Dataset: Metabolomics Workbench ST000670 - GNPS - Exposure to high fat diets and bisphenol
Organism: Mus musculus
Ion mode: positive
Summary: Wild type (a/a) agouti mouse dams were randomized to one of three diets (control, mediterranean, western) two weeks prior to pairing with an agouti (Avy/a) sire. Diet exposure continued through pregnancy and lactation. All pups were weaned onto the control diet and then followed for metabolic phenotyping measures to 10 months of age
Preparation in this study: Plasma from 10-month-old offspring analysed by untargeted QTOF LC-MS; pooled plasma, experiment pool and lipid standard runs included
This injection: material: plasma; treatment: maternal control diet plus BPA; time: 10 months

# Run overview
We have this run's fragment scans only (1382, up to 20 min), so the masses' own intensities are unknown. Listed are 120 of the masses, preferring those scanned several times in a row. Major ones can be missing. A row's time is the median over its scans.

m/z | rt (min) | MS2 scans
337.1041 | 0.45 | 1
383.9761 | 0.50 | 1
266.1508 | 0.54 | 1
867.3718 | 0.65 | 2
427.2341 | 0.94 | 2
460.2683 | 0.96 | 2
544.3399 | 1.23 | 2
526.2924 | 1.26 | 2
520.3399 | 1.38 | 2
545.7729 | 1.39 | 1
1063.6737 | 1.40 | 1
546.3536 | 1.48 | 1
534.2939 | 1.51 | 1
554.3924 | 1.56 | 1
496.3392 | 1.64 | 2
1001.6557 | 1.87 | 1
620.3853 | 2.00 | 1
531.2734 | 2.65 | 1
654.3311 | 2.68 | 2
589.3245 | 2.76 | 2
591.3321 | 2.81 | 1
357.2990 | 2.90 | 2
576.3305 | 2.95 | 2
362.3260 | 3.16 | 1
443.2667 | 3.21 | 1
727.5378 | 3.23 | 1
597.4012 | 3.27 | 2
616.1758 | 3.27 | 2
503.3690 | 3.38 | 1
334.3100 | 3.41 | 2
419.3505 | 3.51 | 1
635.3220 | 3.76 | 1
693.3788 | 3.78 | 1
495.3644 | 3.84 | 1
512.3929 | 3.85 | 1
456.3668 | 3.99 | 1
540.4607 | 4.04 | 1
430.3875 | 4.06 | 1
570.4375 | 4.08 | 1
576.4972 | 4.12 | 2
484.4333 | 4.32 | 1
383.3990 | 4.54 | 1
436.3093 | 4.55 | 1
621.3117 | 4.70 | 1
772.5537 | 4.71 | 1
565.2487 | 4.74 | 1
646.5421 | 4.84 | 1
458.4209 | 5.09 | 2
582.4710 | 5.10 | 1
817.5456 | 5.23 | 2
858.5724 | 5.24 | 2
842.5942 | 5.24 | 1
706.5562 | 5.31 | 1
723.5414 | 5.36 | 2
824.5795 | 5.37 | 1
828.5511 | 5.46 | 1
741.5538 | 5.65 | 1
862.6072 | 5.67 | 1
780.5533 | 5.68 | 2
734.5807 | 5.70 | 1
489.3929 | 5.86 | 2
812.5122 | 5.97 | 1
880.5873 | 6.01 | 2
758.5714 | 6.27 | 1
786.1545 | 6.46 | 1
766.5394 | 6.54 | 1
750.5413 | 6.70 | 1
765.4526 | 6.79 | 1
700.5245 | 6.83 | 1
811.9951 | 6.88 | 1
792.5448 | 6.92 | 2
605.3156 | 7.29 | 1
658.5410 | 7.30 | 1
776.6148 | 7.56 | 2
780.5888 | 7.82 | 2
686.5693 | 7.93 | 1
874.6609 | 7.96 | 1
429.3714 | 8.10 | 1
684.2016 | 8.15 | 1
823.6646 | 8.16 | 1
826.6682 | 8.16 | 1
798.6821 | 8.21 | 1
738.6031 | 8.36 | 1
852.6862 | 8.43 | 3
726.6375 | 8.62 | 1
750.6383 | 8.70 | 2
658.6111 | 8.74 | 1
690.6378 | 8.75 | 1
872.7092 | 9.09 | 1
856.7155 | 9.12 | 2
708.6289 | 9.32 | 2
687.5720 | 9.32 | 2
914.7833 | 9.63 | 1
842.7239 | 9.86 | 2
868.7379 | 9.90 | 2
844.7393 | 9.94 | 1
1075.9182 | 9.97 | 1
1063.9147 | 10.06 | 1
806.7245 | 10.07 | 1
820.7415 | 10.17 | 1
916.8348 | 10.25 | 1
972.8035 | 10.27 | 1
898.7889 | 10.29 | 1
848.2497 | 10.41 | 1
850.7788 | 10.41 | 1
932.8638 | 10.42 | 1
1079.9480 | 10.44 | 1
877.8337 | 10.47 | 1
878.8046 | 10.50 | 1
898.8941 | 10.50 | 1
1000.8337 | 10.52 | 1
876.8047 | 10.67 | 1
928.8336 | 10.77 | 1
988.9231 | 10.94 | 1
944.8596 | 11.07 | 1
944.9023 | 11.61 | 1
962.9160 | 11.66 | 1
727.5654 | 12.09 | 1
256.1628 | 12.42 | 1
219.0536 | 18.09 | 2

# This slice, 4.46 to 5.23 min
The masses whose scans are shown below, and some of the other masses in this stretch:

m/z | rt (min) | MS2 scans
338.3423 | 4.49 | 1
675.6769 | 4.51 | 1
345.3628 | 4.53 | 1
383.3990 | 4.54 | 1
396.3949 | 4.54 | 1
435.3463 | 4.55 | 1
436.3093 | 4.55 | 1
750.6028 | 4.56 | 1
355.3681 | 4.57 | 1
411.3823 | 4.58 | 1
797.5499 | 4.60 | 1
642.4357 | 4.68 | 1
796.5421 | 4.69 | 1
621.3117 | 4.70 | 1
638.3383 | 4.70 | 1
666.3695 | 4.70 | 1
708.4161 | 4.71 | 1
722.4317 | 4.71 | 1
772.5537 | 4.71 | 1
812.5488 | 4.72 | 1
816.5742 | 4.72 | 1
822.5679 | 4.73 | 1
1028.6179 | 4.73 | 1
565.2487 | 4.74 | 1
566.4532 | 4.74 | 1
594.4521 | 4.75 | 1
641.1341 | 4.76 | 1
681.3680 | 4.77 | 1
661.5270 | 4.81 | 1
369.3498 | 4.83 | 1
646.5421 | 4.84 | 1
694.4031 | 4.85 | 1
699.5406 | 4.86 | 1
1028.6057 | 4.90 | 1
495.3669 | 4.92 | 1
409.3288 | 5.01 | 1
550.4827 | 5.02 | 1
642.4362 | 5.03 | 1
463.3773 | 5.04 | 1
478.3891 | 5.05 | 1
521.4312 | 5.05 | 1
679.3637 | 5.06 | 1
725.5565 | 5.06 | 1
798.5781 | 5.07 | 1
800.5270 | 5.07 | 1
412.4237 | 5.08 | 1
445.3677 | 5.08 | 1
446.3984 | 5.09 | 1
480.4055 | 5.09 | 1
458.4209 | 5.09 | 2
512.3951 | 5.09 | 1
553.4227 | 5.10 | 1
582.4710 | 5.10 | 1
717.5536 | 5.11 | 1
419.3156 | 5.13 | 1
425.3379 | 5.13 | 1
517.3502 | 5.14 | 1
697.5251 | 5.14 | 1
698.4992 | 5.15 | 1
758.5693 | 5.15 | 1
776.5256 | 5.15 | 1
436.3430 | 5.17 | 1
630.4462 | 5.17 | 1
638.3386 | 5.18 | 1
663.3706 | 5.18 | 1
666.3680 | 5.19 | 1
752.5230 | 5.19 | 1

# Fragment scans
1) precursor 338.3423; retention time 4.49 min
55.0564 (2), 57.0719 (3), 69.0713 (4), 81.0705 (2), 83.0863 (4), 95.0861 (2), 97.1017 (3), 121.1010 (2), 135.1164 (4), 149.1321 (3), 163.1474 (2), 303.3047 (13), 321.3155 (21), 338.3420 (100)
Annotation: [M+H]+ of FA 22:1 amide, C22H43NO; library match, given at the level the spectrum supports. Belongs to fatty acid amide.
Fragment ions:
  338.3420: C22H44NO+ precursor
  321.3155: C22H41O+ (loss of NH3)
  303.3047: C22H39+ (loss of H2O + NH3)
  163.1474: C12H19+
  149.1321: C11H17+
  135.1164: C10H15+
  121.1010: C9H13+
  97.1017: C7H13+
  95.0861: C7H11+
  83.0863: C6H11+
  81.0705: C6H9+
  69.0713: C5H9+

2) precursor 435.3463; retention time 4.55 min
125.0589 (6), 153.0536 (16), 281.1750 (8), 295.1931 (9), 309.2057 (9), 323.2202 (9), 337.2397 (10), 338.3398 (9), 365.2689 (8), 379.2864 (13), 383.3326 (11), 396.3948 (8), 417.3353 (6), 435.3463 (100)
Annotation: Tentative composition C25H48NaO4+. Another ion of the same compound would help confirm this.

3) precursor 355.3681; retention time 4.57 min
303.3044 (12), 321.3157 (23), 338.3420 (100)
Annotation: Appears at about the same time as scan 1, and together they fit one molecule, C22H43NO, as [M+H]+ there and [M+NH4]+ here. That would make the ion C22H47N2O+.
Fragment ions:
  338.3420: C22H44NO+ (loss of NH3)

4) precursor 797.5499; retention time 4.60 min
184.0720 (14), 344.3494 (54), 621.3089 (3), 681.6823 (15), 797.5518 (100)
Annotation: A weak lead: PC 36:5;O, C44H78NO9P, [M+H]+. What was isolated is the M+1 isotope of that ion.

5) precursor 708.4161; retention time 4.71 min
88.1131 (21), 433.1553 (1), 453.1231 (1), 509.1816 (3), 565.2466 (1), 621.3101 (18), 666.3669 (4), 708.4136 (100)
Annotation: Ranked ion formulas (unconfirmed): C34H62NO14+, score 0.09. Mass differences fit C3H6 to 666.3669. Low-mass fragments fit 88.1131 C5H14N+.

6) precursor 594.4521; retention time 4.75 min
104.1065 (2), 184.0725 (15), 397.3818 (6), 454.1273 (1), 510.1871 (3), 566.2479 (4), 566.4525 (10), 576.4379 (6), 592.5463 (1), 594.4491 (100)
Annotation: Level 3: LPC 23:0 | C31H64NO7P | [M+H]+.
Fragment ions:
  594.4491: C31H65NO7P+ precursor
  576.4379: C31H63NO6P+ (loss of H2O)
  566.4525: C30H65NO6P+ (loss of CO)
  397.3818: C29H49+
  184.0725: C5H15NO4P+
  104.1065: C5H14NO+

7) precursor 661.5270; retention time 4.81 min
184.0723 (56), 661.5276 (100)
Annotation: sphingomyelin; SM 31:1;O2; C36H73N2O6P; [M+H]+.
Fragment ions:
  661.5276: C36H74N2O6P+ precursor
  184.0723: C5H15NO4P+

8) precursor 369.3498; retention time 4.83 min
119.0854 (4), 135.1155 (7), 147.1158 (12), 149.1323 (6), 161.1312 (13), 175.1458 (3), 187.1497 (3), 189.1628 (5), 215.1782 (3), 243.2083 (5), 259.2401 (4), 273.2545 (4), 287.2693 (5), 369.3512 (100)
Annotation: Composition C27H45+; not identified further. Likely class: Steroids and steroid derivatives.
Fragment ions:
  369.3512: C27H45+ precursor
  273.2545: C20H33+ (loss of C7H12)
  259.2401: C19H31+
  243.2083: C18H27+
  215.1782: C16H23+
  189.1628: C14H21+
  161.1312: C12H17+
  149.1323: C11H17+
  147.1158: C11H15+
  135.1155: C10H15+
  119.0854: C9H11+

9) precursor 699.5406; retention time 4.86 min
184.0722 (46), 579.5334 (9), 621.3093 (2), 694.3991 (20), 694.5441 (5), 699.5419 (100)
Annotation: [M+H]+ of SM 34:3;O2, C39H75N2O6P (rule-based lipid annotation).
Fragment ions:
  699.5419: C39H76N2O6P+ precursor
  184.0722: C5H15NO4P+

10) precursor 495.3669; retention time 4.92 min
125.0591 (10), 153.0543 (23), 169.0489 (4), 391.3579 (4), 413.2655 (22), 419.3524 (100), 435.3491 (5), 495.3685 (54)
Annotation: Tentative composition C29H51O6+. Another ion of the same compound would help confirm this.
Fragment ions:
  495.3685: C29H51O6+ precursor
  435.3491: C27H47O4+ (loss of C2H4O2)
  419.3524: C27H47O3+ (loss of C2H4O3)
  391.3579: C26H47O2+
  169.0489: C8H9O4+
  153.0543: C8H9O3+
  125.0591: C7H9O2+

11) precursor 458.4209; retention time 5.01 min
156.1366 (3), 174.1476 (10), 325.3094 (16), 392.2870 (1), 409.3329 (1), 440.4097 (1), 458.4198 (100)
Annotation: Tentative composition C27H56NO4+. A better scan would help confirm this.
Fragment ions:
  458.4198: C27H56NO4+ precursor
  440.4097: C27H54NO3+ (loss of H2O)
  325.3094: C21H41O2+
  174.1476: C9H20NO2+
  156.1366: C9H18NO+

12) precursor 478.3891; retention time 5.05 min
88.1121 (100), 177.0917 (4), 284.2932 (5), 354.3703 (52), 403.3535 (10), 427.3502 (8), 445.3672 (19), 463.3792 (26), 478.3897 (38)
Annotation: Tentative composition C29H52NO4+.
Fragment ions:
  478.3897: C29H52NO4+ precursor
  403.3535: C27H47O2+ (loss of C2H5NO2)
  354.3703: C23H48NO+
  284.2932: C18H38NO+
  177.0917: C11H13O2+
  88.1121: C5H14N+

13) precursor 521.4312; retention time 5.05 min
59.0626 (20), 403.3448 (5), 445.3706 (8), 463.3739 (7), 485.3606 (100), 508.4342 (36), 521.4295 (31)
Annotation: Tentative composition C31H57N2O4+. Another ion of the same compound would help confirm this. Some main peaks are unassigned, so the spectrum may be mixed.

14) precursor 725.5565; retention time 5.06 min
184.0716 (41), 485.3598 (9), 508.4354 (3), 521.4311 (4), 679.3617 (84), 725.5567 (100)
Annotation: Tentative composition C41H78N2O6P+.

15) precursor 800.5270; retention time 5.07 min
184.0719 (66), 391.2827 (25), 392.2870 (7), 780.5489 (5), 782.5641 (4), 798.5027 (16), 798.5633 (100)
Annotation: Fragments are those of a phosphatidylcholine. Mass fits PC 38:9, C46H74NO8P, as [M+H]+.
Fragment ions:
  391.2827: C24H39O4+
  184.0719: C5H15NO4P+

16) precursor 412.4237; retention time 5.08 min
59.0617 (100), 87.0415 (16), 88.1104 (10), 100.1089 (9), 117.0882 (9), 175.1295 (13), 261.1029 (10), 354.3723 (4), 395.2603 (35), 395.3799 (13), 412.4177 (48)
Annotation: Low-mass fragments fit 88.1104 C5H14N+, 59.0617 C2H7N2+.

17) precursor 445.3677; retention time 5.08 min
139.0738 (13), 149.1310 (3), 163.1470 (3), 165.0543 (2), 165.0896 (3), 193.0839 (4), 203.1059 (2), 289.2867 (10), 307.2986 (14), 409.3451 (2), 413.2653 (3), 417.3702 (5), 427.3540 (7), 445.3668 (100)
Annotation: Composition C29H49O3+; not identified further.
Fragment ions:
  445.3668: C29H49O3+ precursor
  427.3540: C29H47O2+ (loss of H2O)
  417.3702: C28H49O2+ (loss of CO)
  409.3451: C29H45O+ (loss of 2 H2O)
  307.2986: C21H39O+
  289.2867: C21H37+
  203.1059: C13H15O2+
  193.0839: C11H13O3+
  165.0896: C10H13O2+
  165.0543: C9H9O3+
  163.1470: C12H19+
  149.1310: C11H17+
  139.0738: C8H11O2+

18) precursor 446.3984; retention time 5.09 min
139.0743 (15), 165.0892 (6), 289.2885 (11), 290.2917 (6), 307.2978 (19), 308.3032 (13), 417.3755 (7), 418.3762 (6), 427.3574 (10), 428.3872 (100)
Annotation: Tentative composition C29H52NO2+. A better scan would help confirm this.
Fragment ions:
  428.3872: C29H50NO+ (loss of H2O)
  417.3755: C28H49O2+ (loss of CH3N)
  307.2978: C21H39O+
  289.2885: C21H37+
  165.0892: C10H13O2+
  139.0743: C8H11O2+

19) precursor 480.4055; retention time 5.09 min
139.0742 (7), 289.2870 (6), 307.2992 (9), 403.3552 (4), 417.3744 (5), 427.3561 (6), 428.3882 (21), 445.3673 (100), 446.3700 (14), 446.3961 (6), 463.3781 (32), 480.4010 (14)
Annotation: Tentative composition C29H54NO4+.
Fragment ions:
  480.4010: C29H54NO4+ precursor
  463.3781: C29H51O4+ (loss of NH3)
  445.3673: C29H49O3+ (loss of H2O + NH3)
  427.3561: C29H47O2+ (loss of 2 H2O + NH3)
  417.3744: C28H49O2+ (loss of CH5NO2)
  403.3552: C27H47O2+ (loss of C2H7NO2)
  307.2992: C21H39O+
  289.2870: C21H37+
  139.0742: C8H11O2+

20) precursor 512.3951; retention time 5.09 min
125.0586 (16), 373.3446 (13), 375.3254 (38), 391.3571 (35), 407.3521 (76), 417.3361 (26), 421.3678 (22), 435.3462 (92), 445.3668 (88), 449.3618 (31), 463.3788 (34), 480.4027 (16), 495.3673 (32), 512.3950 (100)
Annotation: Ion C29H54NO6+, likely [M+NH4]+ of C29H50O6; structure open.
Fragment ions:
  512.3950: C29H54NO6+ precursor
  495.3673: C29H51O6+ (loss of NH3)
  449.3618: C28H49O4+ (loss of CH5NO2)
  435.3462: C27H47O4+ (loss of C2H7NO2)
  421.3678: C27H49O3+ (loss of C2H5NO3)
  417.3361: C27H45O3+
  407.3521: C26H47O3+
  391.3571: C26H47O2+
  375.3254: C25H43O2+
  373.3446: C26H45O+
  125.0586: C7H9O2+

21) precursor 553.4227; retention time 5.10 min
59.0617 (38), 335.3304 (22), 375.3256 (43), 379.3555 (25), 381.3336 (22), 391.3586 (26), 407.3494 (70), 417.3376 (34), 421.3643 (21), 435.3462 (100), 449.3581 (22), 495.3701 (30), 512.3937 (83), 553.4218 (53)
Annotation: Tentative composition C31H57N2O6+. Another ion of the same compound would help confirm this.
Fragment ions:
  553.4218: C31H57N2O6+ precursor
  512.3937: C29H54NO6+ (loss of C2H3N)
  495.3701: C29H51O6+ (loss of C2H6N2)
  417.3376: C27H45O3+
  391.3586: C26H47O2+
  381.3336: C24H45O3+
  379.3555: C25H47O2+
  375.3256: C25H43O2+
  335.3304: C23H43O+
  59.0617: C2H7N2+

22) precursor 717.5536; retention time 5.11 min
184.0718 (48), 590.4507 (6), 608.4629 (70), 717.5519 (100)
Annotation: Ion C39H78N2O7P+, likely [M+H]+ of C39H77N2O7P; structure open. A better scan would help confirm this.
Fragment ions:
  717.5519: C39H78N2O7P+ precursor
  608.4629: C32H67NO7P+
  590.4507: C32H65NO6P+
  184.0718: C5H15NO4P+

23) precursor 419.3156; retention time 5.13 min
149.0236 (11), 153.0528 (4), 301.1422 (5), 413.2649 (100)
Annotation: Composition C26H43O4+; not identified further. Some main peaks are unassigned, so the spectrum may be mixed.

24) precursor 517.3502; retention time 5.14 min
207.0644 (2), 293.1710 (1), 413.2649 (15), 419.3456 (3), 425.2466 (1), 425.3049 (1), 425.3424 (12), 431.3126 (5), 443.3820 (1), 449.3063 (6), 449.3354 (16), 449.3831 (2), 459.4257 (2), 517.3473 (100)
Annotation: Appears at about the same time as scan 20, and together they fit one molecule, C29H50O6, as [M+NH4]+ there and [M+Na]+ here. That would make the ion C29H50NaO6+.
Fragment ions:
  517.3473: C29H50NaO6+ precursor
  419.3456: C25H48NaO3+ (loss of C4H2O3)
  293.1710: C15H26NaO4+

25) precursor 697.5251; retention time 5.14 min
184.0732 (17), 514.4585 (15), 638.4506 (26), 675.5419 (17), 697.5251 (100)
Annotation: Lipid SM 32:1;O2 (C37H75N2O6P, [M+Na]+); chains and positions are not fixed.
Fragment ions:
  697.5251: C37H75N2NaO6P+ precursor
  638.4506: C34H66NNaO6P+ (loss of C3H9N)

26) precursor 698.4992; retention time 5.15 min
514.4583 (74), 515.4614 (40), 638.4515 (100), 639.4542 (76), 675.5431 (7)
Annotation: Ranked ion formulas (unconfirmed): C42H68NO7+, score 0.31.

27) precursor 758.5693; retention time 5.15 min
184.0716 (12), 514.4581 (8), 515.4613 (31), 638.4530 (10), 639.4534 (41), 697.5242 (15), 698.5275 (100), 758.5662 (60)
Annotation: Lipid PC 34:2 (C42H80NO8P, [M+H]+); chains and positions are not fixed.
Fragment ions:
  758.5662: C42H81NO8P+ precursor
  184.0716: C5H15NO4P+

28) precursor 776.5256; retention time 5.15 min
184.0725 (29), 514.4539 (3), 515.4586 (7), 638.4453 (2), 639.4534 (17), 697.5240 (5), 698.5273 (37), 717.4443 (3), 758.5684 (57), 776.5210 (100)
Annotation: Tentative composition C44H75NO8P+. A better scan would help confirm this.
Fragment ions:
  776.5210: C44H75NO8P+ precursor
  717.4443: C41H66O8P+ (loss of C3H9N)
  639.4534: C40H64O4P+
  184.0725: C5H15NO4P+

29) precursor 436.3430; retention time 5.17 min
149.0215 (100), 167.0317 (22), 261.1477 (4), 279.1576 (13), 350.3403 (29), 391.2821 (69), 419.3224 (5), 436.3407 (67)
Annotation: Composition C26H46NO4+; not identified further. Likely class: Benzene and substituted derivatives.
Fragment ions:
  436.3407: C26H46NO4+ precursor
  391.2821: C24H39O4+ (loss of C2H7N)
  350.3403: C23H44NO+ (loss of C3H2O3)
  279.1576: C16H23O4+
  149.0215: C8H5O3+

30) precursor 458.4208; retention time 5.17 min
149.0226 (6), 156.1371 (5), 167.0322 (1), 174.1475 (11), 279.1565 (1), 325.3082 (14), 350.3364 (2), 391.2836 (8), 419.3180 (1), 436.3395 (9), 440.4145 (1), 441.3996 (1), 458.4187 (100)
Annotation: Ion C27H56NO4+, likely [M+H]+ of C27H55NO4; structure open. Likely class: Fatty Acyls.
Fragment ions:
  458.4187: C27H56NO4+ precursor
  325.3082: C21H41O2+
  174.1475: C9H20NO2+
  156.1371: C9H18NO+

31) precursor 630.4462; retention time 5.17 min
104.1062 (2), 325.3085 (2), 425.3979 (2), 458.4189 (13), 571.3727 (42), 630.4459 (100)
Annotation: Ion C32H66NNaO7P+, likely [M+Na]+ of C32H66NO7P; structure open. Likely class: Glycerophospholipids.
Fragment ions:
  630.4459: C32H66NNaO7P+ precursor
  571.3727: C29H57NaO7P+ (loss of C3H9N)
  458.4189: C27H56NO4+
  425.3979: C27H53O3+
  325.3085: C21H41O2+
  104.1062: C5H14NO+

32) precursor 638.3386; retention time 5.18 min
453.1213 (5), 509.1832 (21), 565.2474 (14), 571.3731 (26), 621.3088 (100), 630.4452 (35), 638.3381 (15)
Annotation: Tentative composition C33H54NO7P2+.
Fragment ions:
  638.3381: C33H54NO7P2+ precursor
  621.3088: C33H51O7P2+ (loss of NH3)
  565.2474: C29H43O7P2+ (loss of C4H11N)
  509.1832: C25H35O7P2+
  453.1213: C21H27O7P2+
Structure candidates for C33H50O7P2 [M+NH4]+, most likely first:
  CC(C)(C)c1ccc(OP2OCC3(CO2)COP(=O)(Oc2ccc(C(C)(C)C)cc2C(C)(C)C)OC3)c(C(C)(C)C)c1: 0.39
  something else: 0.61

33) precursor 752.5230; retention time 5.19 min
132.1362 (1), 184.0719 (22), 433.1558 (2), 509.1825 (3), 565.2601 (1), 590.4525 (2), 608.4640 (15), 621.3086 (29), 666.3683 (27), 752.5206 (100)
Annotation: phosphatidylcholine; PC 34:5; C42H74NO8P; [M+H]+.
Fragment ions:
  752.5206: C42H75NO8P+ precursor
  184.0719: C5H15NO4P+

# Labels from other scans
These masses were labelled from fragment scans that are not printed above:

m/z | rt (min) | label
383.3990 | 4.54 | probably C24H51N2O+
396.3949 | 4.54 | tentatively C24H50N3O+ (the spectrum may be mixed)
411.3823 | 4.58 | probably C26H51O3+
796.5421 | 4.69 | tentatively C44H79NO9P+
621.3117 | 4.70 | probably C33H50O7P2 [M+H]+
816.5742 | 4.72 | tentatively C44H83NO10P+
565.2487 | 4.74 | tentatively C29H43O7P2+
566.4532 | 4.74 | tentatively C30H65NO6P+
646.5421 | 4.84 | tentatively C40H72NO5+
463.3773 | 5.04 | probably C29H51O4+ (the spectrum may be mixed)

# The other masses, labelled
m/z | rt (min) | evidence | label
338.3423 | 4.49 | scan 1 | putatively FA 22:1 amide, C22H43NO [M+H]+, usually a lab contaminant
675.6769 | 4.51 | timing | probably [2M+H]+ of the molecule that gives 338.3423 (putatively FA 22:1 amide), usually a lab contaminant
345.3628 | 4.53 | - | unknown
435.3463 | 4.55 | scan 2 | tentatively C25H48NaO4+
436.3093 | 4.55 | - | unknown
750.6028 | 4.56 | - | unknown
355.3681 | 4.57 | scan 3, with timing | probably [M+NH4]+ of the molecule that gives 338.3423 (putatively FA 22:1 amide), usually a lab contaminant
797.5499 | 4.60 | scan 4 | perhaps an isotope peak of C44H79NO9P+
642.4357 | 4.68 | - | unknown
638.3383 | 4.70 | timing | probably [M+NH4]+ of the molecule that gives 621.3117 (C33H50O7P2)
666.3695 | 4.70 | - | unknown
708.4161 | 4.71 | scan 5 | unknown
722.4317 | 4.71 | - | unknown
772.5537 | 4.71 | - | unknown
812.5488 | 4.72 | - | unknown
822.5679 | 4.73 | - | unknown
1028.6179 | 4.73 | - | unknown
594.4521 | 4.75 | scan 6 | LPC 23:0, C31H64NO7P [M+H]+
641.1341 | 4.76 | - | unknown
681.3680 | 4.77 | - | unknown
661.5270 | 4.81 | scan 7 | SM 31:1;O2, C36H73N2O6P [M+H]+
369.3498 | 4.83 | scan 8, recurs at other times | C27H45+ (perhaps background, or a peak's tail)
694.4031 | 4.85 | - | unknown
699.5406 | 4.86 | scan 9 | SM 34:3;O2, C39H75N2O6P [M+H]+
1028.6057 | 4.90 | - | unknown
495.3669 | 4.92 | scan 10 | tentatively C29H51O6+
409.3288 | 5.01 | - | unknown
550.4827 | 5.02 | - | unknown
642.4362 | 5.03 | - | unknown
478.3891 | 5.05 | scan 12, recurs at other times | tentatively C29H52NO4+ (perhaps background, or a peak's tail)
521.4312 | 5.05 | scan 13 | tentatively C31H57N2O4+ (the spectrum may be mixed)
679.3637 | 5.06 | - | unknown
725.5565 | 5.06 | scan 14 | tentatively C41H78N2O6P+
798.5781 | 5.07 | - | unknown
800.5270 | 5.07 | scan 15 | PC 38:9, C46H74NO8P [M+H]+
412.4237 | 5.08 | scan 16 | unknown
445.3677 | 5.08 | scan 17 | C29H49O3+
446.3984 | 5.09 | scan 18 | tentatively C29H52NO2+
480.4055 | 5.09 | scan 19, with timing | tentatively C29H54NO4+, though it may just be [M+Na]+ of the molecule that gives 458.4209 (C27H55NO4)
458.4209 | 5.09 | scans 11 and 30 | probably C27H55NO4 [M+H]+
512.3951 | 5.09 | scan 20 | probably C29H50O6 [M+NH4]+
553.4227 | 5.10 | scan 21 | tentatively C31H57N2O6+
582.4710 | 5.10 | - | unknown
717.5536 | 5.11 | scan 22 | probably C39H77N2O7P [M+H]+
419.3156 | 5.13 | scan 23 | probably C26H43O4+ (the spectrum may be mixed)
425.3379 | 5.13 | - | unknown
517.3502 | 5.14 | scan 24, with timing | probably [M+Na]+ of the molecule that gives 512.3951 (C29H50O6)
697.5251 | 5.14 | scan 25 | SM 32:1;O2, C37H75N2O6P [M+Na]+
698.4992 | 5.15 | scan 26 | unknown
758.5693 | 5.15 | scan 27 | PC 34:2, C42H80NO8P [M+H]+
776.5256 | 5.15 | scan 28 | tentatively C44H75NO8P+
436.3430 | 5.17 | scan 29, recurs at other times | C26H46NO4+ (perhaps background, or a peak's tail)
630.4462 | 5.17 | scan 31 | probably C32H66NO7P [M+Na]+
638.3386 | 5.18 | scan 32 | tentatively C33H54NO7P2+
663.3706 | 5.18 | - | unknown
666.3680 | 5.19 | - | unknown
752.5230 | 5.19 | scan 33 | PC 34:5, C42H74NO8P [M+H]+

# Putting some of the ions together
- At 4.49 min, 3 masses probably come from one molecule, putatively FA 22:1 amide (C22H43NO), usually a lab contaminant: 338.3423 [M+H]+, 355.3681 [M+NH4]+ and 675.6769 [2M+H]+.
- At 4.70 min, 2 masses probably come from one molecule, C33H50O7P2: 621.3117 [M+H]+ and 638.3383 [M+NH4]+.
- At 5.09 min, 2 masses probably come from one molecule, C29H50O6: 512.3951 [M+NH4]+ and 517.3502 [M+Na]+.